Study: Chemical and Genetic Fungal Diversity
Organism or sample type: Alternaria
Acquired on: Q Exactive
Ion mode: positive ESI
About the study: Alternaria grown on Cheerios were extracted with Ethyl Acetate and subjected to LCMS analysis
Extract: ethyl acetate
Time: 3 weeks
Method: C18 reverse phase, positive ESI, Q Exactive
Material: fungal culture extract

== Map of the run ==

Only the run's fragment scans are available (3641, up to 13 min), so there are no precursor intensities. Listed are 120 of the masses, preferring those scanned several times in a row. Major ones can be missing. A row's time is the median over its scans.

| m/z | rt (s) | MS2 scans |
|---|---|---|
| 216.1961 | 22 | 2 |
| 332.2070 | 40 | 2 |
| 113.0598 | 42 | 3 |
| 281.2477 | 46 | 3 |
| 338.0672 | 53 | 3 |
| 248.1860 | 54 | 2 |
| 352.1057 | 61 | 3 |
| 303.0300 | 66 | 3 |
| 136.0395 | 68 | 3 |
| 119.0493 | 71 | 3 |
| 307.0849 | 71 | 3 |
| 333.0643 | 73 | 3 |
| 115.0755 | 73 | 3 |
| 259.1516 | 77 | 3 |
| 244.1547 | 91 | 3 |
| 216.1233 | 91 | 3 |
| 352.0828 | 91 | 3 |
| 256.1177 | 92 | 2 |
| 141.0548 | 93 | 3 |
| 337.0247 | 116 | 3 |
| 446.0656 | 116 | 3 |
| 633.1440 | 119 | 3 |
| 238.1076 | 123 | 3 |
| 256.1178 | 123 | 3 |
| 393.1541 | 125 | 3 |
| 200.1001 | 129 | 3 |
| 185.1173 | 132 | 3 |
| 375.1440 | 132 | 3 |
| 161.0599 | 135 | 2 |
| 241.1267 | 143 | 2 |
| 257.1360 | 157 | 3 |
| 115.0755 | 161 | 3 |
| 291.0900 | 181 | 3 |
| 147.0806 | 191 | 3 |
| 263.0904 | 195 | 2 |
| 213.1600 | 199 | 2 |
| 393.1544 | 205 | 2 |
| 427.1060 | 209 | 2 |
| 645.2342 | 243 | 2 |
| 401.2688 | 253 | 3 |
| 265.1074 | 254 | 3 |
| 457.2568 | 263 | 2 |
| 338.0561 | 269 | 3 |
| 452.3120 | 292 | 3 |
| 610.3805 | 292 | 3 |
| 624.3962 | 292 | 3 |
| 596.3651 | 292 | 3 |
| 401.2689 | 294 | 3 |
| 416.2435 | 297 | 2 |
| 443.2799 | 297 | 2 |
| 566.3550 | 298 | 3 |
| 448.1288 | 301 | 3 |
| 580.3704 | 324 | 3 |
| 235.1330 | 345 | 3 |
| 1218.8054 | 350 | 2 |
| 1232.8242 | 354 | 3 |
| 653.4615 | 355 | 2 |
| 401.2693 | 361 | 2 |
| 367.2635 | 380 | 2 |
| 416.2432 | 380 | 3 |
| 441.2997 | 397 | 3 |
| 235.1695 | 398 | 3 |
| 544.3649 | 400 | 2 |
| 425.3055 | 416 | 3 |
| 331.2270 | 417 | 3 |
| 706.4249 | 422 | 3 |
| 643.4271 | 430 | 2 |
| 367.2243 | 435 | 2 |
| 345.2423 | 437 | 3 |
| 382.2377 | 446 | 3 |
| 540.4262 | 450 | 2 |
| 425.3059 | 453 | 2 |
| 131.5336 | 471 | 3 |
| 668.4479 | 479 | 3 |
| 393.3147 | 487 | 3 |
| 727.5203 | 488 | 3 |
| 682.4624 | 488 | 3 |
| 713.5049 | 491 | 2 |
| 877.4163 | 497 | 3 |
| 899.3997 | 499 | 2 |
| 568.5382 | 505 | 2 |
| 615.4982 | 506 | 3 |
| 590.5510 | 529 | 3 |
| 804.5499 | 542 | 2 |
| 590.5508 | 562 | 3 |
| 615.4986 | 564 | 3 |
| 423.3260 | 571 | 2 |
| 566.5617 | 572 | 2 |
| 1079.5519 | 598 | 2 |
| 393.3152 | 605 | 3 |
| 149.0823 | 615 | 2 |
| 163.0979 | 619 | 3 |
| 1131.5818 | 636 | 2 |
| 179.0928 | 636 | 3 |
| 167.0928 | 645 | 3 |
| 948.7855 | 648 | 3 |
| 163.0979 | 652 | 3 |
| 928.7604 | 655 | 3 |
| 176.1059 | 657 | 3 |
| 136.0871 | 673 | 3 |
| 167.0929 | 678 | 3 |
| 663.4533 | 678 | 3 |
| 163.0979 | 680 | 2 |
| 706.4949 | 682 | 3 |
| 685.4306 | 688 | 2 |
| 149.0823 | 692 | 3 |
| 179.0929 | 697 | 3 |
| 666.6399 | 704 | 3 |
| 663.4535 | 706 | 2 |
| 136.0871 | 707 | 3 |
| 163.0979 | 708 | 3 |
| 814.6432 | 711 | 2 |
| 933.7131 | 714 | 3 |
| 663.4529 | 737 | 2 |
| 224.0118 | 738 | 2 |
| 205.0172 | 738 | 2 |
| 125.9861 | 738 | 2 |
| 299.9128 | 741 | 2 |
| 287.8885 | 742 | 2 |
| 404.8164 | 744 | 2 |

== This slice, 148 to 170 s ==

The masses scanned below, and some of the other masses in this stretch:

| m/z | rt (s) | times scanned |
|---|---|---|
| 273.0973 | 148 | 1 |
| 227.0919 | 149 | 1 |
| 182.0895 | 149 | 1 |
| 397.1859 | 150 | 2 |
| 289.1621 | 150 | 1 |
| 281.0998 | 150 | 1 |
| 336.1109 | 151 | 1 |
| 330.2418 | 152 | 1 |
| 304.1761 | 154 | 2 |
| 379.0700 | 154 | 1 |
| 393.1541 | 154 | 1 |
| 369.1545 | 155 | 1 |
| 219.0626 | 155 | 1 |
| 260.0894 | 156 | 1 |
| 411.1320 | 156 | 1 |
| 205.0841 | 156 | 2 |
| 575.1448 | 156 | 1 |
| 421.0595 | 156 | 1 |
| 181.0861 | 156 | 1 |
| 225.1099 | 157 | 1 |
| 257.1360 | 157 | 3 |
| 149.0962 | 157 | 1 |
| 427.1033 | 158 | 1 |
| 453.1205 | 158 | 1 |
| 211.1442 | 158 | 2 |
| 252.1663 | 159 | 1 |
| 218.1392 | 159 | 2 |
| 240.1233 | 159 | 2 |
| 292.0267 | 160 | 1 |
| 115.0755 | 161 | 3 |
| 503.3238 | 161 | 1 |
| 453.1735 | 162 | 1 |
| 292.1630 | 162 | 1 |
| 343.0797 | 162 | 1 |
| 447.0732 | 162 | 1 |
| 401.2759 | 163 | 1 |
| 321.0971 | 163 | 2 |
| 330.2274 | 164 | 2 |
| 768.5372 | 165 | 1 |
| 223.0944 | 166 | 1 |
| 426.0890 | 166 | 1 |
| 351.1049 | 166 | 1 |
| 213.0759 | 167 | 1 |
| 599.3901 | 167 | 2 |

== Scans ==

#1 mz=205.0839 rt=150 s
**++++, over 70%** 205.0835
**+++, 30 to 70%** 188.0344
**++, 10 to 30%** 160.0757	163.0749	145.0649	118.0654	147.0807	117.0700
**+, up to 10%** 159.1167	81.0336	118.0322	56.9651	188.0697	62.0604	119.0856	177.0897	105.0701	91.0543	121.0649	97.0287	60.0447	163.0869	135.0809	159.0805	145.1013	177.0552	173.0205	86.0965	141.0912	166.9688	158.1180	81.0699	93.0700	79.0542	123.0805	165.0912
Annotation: Ion formula probably C10H14NaO3+. This scan alone may not settle the call.

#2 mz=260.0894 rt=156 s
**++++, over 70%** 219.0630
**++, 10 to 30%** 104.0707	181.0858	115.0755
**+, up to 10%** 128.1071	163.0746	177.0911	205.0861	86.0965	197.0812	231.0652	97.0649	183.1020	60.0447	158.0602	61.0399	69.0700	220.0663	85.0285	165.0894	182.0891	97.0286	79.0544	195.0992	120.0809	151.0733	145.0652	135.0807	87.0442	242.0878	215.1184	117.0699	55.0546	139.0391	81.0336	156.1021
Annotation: Ion formula probably C12H15NNaO4+. This scan alone may not settle the call. Estimated probability 0.84.
Candidates for C12H15NO4 [M+Na]+, with the chance of each: Ethopabate, CCOc1cc(NC(C)=O)ccc1C(=O)OC 18% | other 82%
Peaks: 60.0447 C2H6NO+ | 69.0700 C5H9+ | 79.0544 C6H7+ | 85.0285 C4H5O2+ | 86.0965 C5H12N+ | 97.0286 C5H5O2+ | 97.0649 C6H9O+ | 104.0707 C4H10NO2+ | 115.0755 C6H11O2+ | 120.0809 C8H10N+ | 145.0652 C10H9O+ | 151.0733 C7H12NaO2+ | 158.0602 C10H8NO+ | 163.0746 C10H11O2+ (loss of C2H4NNaO2) | 177.0911 C11H13O2+ (loss of CH2NNaO2) | 181.0858 C10H13O3+ (loss of C2H2NNaO) | 183.1020 C10H15O3+ (loss of C2NNaO) | 197.0812 C10H13O4+ (loss of C2H2NNa) | 205.0861 C12H13O3+ (loss of H2NNaO) | 219.0630 C10H12NaO4+ (loss of C2H3N)

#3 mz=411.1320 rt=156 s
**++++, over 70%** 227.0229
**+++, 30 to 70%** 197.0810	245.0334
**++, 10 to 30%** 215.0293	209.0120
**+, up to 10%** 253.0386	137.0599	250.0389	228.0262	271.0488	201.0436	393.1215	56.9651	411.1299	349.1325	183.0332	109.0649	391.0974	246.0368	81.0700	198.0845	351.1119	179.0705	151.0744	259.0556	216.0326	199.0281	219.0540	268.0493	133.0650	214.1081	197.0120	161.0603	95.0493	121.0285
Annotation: No annotation.

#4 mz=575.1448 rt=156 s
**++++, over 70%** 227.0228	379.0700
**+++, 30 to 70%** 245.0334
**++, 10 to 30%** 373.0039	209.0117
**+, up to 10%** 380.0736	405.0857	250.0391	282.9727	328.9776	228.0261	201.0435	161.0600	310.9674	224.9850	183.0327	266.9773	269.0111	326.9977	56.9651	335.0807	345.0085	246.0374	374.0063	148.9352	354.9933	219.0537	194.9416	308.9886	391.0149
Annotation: Tentative formulas, best first: C24H31O14S+ 0.32.

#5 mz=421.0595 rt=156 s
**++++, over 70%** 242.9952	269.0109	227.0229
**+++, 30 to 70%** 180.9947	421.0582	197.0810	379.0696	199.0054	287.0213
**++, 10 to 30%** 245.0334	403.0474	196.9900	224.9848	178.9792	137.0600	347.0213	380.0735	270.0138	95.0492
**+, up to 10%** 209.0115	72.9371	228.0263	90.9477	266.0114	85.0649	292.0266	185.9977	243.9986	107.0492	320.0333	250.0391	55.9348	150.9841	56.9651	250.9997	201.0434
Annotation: Tentative formulas, best first: C19H17O9S+ 0.83. If C19H17O9S+: assigned ions: 403.0474 C19H15O8S+, 347.0213 C16H11O7S+, 287.0213 C11H11O7S+, 269.0109 C11H9O6S+, 242.9952 C9H7O6S+, 224.9848 C9H5O5S+, 209.0115 C6H9O6S+, 199.0054 C8H7O4S+, 196.9900 C8H5O4S+, 180.9947 C8H5O3S+, 137.0600 C8H9O2+, 107.0492 C7H7O+, 95.0492 C6H7O+, 85.0649 C5H9O+.

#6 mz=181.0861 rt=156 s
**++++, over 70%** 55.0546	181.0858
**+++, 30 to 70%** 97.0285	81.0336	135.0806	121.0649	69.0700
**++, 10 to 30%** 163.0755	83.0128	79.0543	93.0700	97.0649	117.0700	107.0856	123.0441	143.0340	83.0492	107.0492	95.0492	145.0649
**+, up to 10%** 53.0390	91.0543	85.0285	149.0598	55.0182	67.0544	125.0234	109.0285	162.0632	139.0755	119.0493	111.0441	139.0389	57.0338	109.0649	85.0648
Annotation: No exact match. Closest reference: 4-tert-Butylcatechol, CC(C)(C)c1ccc(O)c(O)c1 ([M+H]+ 167.1067), shifted by +13.9793 (+O -H2). (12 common, 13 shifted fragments) Ion C10H13O3+, neutral C10H12O3. The formula is firmer than the structure.
Peaks: 53.0390 C4H5+ | 55.0182 C3H3O+ | 55.0546 C4H7+ | 57.0338 C3H5O+ | 67.0544 C5H7+ | 69.0700 C5H9+ | 79.0543 C6H7+ | 81.0336 C5H5O+ | 83.0128 C4H3O2+ (loss of C6H10O) | 83.0492 C5H7O+ (loss of C5H6O2) | 85.0285 C4H5O2+ (loss of C6H8O) | 91.0543 C7H7+ (loss of C3H6O3) | 93.0700 C7H9+ (loss of C3H4O3) | 95.0492 C6H7O+ (loss of C4H6O2) | 97.0285 C5H5O2+ (loss of C5H8O) | 97.0649 C6H9O+ (loss of C4H4O2) | 107.0492 C7H7O+ (loss of C3H6O2) | 107.0856 C8H11+ (loss of C2H2O3) | 109.0285 C6H5O2+ (loss of C4H8O) | 109.0649 C7H9O+ (loss of C3H4O2) | 111.0441 C6H7O2+ (loss of C4H6O) | 119.0493 C8H7O+ (loss of C2H6O2) | 121.0649 C8H9O+ (loss of C2H4O2) | 125.0234 C6H5O3+ (loss of C4H8) | 135.0806 C9H11O+ (loss of CH2O2) | 145.0649 C10H9O+ (loss of 2 H2O) | 163.0755 C10H11O2+ (loss of H2O) | 181.0858 C10H13O3+ precursor

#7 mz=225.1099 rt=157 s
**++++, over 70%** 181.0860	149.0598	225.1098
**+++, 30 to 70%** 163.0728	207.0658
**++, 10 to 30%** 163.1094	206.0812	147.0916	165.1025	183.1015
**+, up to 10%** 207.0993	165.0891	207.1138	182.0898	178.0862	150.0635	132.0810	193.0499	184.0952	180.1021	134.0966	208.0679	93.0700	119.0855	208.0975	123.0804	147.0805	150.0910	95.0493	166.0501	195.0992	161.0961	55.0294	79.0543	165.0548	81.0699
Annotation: The ion is C10H18NaO4+. This scan alone may not settle the call.

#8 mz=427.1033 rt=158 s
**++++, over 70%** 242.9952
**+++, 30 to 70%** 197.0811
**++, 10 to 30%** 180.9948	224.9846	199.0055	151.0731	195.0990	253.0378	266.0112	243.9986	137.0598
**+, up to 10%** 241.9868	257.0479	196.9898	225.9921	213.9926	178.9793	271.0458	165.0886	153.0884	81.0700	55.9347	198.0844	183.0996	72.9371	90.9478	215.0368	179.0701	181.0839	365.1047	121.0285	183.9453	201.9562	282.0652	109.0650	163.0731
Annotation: Probably not a sample metabolite as such: iron adduct ion, FeC18H27O8+. Estimated probability 0.61.

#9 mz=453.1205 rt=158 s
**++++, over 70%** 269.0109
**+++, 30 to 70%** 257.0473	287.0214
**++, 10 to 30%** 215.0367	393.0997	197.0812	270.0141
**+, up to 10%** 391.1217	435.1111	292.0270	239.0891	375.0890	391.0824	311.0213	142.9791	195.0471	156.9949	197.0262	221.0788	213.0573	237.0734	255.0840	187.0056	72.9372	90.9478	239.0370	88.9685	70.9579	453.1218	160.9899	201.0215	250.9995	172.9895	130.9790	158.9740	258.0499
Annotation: Probably not a sample metabolite as such: iron adduct ion, FeC18H27N3O7+. Estimated probability 0.64.

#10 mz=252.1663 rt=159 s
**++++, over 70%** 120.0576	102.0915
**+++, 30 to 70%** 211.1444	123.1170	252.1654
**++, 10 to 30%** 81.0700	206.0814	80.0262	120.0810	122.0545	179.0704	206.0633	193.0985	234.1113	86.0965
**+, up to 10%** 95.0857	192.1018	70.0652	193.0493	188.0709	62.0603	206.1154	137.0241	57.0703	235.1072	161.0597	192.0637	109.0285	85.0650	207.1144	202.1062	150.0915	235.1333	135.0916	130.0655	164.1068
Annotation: No annotation.

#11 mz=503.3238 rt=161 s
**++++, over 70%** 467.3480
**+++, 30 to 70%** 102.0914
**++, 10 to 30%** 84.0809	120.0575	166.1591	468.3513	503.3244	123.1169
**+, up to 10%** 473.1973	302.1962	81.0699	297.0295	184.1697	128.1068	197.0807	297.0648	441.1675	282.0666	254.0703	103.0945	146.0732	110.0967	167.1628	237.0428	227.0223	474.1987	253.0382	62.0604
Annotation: Neutral losses: HCl to 467.3480. Small ions: 166.1591 C11H20N+, 123.1169 C9H15+, 102.0914 C5H12NO+, 84.0809 C5H10N+. Possible markers: 84.0809 (lysine or pipecolate immonium).

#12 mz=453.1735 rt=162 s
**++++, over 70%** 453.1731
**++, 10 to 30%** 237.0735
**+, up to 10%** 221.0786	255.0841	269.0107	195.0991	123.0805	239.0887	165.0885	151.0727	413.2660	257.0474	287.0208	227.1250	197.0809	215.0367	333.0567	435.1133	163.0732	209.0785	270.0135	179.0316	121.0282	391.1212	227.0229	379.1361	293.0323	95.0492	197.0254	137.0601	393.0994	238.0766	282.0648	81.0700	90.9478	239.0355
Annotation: The ion is C20H30NaO10+. Estimated probability 0.93.
Peaks: 81.0700 C6H9+ | 95.0492 C6H7O+ | 121.0282 C7H5O2+ | 123.0805 C8H11O+ | 137.0601 C8H9O2+ | 151.0727 C7H12NaO2+ | 163.0732 C8H12NaO2+ | 165.0885 C8H14NaO2+ | 179.0316 C7H8NaO4+ | 195.0991 C9H16NaO3+ | 197.0809 C10H13O4+ | 209.0785 C9H14NaO4+ | 221.0786 C10H14NaO4+ | 227.1250 C10H20NaO4+ | 237.0735 C10H14NaO5+ | 239.0887 C10H16NaO5+ | 255.0841 C10H16NaO6+ | 379.1361 C17H24NaO8+ (loss of C3H6O2) | 453.1731 C20H30NaO10+ precursor

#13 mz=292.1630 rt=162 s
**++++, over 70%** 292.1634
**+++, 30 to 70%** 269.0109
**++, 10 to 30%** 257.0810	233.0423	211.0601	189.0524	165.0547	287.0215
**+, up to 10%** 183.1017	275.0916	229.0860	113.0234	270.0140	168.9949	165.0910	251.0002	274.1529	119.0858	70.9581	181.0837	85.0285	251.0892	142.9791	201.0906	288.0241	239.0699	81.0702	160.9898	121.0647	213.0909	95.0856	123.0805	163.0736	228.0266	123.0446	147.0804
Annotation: Ion formula probably C13H23N3NaO3+. Another ion of the same compound would help confirm this.

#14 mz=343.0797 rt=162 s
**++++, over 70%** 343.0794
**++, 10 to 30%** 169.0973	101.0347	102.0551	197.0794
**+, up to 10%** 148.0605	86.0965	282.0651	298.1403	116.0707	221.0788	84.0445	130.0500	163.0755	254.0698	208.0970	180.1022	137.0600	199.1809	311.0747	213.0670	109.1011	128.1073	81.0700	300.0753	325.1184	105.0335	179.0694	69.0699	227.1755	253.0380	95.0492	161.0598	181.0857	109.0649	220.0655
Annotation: Small ions: 169.0973 C8H13N2O2+, 148.0605 C5H10NO4+, 130.0500 C5H8NO3+, 128.1073 C7H14NO+, 116.0707 C5H10NO2+, 109.1011 C8H13+, 109.0649 C7H9O+, 102.0551 C4H8NO2+, 101.0347 C3H5N2O2+, 95.0492 C6H7O+, 86.0965 C5H12N+, 84.0445 C4H6NO+, 81.0700 C6H9+, 69.0699 C5H9+. Possible markers: 86.0965 (leucine or isoleucine immonium), 84.0445 (glutamate or glutamine fragment).

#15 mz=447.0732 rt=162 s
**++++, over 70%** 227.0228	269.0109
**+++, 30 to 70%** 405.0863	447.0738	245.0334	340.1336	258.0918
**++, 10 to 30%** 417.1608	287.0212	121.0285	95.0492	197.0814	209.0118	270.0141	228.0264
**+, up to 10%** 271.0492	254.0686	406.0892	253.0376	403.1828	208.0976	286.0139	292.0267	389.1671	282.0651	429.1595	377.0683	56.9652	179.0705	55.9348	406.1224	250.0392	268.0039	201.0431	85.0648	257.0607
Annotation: Small ions: 95.0492 C6H7O+, 85.0648 C5H9O+.

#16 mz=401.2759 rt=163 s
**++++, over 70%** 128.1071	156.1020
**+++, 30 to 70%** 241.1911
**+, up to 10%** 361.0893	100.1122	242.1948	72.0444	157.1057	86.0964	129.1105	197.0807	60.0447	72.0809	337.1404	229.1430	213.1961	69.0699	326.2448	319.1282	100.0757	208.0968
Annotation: Small ions: 156.1020 C8H14NO2+, 128.1071 C7H14NO+, 100.1122 C6H14N+. Tentative formulas, best first: C19H37N4O5+ 0.32.

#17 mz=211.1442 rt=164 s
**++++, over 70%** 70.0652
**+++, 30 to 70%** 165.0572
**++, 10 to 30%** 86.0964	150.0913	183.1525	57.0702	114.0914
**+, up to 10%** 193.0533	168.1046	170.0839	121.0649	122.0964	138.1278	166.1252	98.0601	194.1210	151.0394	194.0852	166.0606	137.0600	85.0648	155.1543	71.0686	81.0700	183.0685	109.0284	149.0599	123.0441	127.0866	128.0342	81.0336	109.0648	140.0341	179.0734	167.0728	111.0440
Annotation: Small ions: 150.0913 C9H12NO+, 138.1278 C9H16N+, 122.0964 C8H12N+, 121.0649 C8H9O+, 114.0914 C6H12NO+, 86.0964 C5H12N+, 70.0652 C4H8N+, 57.0702 C4H9+. Possible markers: 86.0964 (leucine or isoleucine immonium), 70.0652 (proline immonium).

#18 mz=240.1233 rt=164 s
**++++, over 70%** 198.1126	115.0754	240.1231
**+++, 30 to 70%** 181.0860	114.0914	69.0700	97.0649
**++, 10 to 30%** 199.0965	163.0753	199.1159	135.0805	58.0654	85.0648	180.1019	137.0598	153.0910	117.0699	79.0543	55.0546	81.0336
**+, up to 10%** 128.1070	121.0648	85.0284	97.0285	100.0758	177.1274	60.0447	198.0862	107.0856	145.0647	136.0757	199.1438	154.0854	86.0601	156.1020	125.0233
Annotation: Likely formula C12H17NO4 ([M+H]+, ion C12H18NO4+). Estimated probability 0.75.
Peaks: 55.0546 C4H7+ | 58.0654 C3H8N+ | 60.0447 C2H6NO+ | 69.0700 C5H9+ | 79.0543 C6H7+ | 81.0336 C5H5O+ | 85.0284 C4H5O2+ | 85.0648 C5H9O+ | 86.0601 C4H8NO+ | 97.0285 C5H5O2+ | 97.0649 C6H9O+ | 100.0758 C5H10NO+ | 107.0856 C8H11+ | 114.0914 C6H12NO+ | 115.0754 C6H11O2+ | 117.0699 C9H9+ | 121.0648 C8H9O+ | 125.0233 C6H5O3+ | 128.1070 C7H14NO+ | 135.0805 C9H11O+ | 136.0757 C8H10NO+ | 137.0598 C8H9O2+ | 145.0647 C10H9O+ | 153.0910 C9H13O2+ (loss of C3H5NO2) | 154.0854 C8H12NO2+ (loss of C4H6O2) | 156.1020 C8H14NO2+ (loss of C4H4O2) | 163.0753 C10H11O2+ (loss of C2H7NO2) | 180.1019 C10H14NO2+ (loss of C2H4O2) | 181.0860 C10H13O3+ (loss of C2H5NO) | 198.1126 C10H16NO3+ (loss of C2H2O) | 199.0965 C10H15O4+ (loss of C2H3N) | 240.1231 C12H18NO4+ precursor

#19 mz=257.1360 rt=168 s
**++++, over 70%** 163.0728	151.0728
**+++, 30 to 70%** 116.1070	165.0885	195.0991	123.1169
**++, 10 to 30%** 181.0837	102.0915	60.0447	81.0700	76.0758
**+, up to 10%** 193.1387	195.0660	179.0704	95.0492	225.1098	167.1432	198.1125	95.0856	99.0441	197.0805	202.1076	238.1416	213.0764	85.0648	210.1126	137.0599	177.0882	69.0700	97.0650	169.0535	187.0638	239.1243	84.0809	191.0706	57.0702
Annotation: Small ions: 116.1070 C6H14NO+, 102.0915 C5H12NO+, 95.0856 C7H11+, 85.0648 C5H9O+, 81.0700 C6H9+, 76.0758 C3H10NO+, 60.0447 C2H6NO+.

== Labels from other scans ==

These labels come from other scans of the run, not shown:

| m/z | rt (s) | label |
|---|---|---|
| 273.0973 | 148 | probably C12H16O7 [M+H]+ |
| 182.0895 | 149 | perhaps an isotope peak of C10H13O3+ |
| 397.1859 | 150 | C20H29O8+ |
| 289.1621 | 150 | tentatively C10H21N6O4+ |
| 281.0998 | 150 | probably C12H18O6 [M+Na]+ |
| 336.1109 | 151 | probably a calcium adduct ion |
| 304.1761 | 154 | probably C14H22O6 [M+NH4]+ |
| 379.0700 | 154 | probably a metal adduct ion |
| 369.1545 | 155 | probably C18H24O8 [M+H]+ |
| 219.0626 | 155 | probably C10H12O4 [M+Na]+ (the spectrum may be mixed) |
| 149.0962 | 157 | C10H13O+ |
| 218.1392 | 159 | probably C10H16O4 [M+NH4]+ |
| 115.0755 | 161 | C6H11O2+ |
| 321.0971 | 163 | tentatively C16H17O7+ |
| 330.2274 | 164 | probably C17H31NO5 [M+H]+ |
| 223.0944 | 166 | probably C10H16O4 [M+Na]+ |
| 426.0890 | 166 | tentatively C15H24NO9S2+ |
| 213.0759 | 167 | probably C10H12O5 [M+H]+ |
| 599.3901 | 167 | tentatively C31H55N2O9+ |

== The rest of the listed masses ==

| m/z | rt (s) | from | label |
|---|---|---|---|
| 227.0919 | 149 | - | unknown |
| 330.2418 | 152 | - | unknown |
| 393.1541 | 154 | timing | probably [2M+H]+ of the molecule that gives 219.0626 (C10H12O4) |
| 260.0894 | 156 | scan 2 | tentatively C12H15NNaO4+ |
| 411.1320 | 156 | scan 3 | unknown |
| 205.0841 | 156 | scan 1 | tentatively C10H14NaO3+ |
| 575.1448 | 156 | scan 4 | unknown |
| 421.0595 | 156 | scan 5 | unknown |
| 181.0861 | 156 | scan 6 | probably C10H12O3 [M+H]+ |
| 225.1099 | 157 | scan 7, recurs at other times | probably C10H18NaO4+ (perhaps background, or a peak's tail) |
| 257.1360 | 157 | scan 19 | unknown |
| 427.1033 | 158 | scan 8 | probably an iron adduct ion |
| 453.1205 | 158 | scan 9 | probably an iron adduct ion |
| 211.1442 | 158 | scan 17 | unknown |
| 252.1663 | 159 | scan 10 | unknown |
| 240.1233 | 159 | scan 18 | probably C12H17NO4 [M+H]+ |
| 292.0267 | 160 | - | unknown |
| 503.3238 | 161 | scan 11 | unknown |
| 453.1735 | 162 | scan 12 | C20H30NaO10+ |
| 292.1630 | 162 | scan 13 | tentatively C13H23N3NaO3+ |
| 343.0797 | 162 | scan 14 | unknown |
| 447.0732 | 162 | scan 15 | unknown |
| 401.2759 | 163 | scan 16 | unknown |
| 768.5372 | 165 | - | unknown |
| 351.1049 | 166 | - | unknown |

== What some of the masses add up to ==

- At 155 s, 2 masses probably come from one molecule, C10H12O4: 219.0626 [M+Na]+ and 393.1541 [2M+H]+.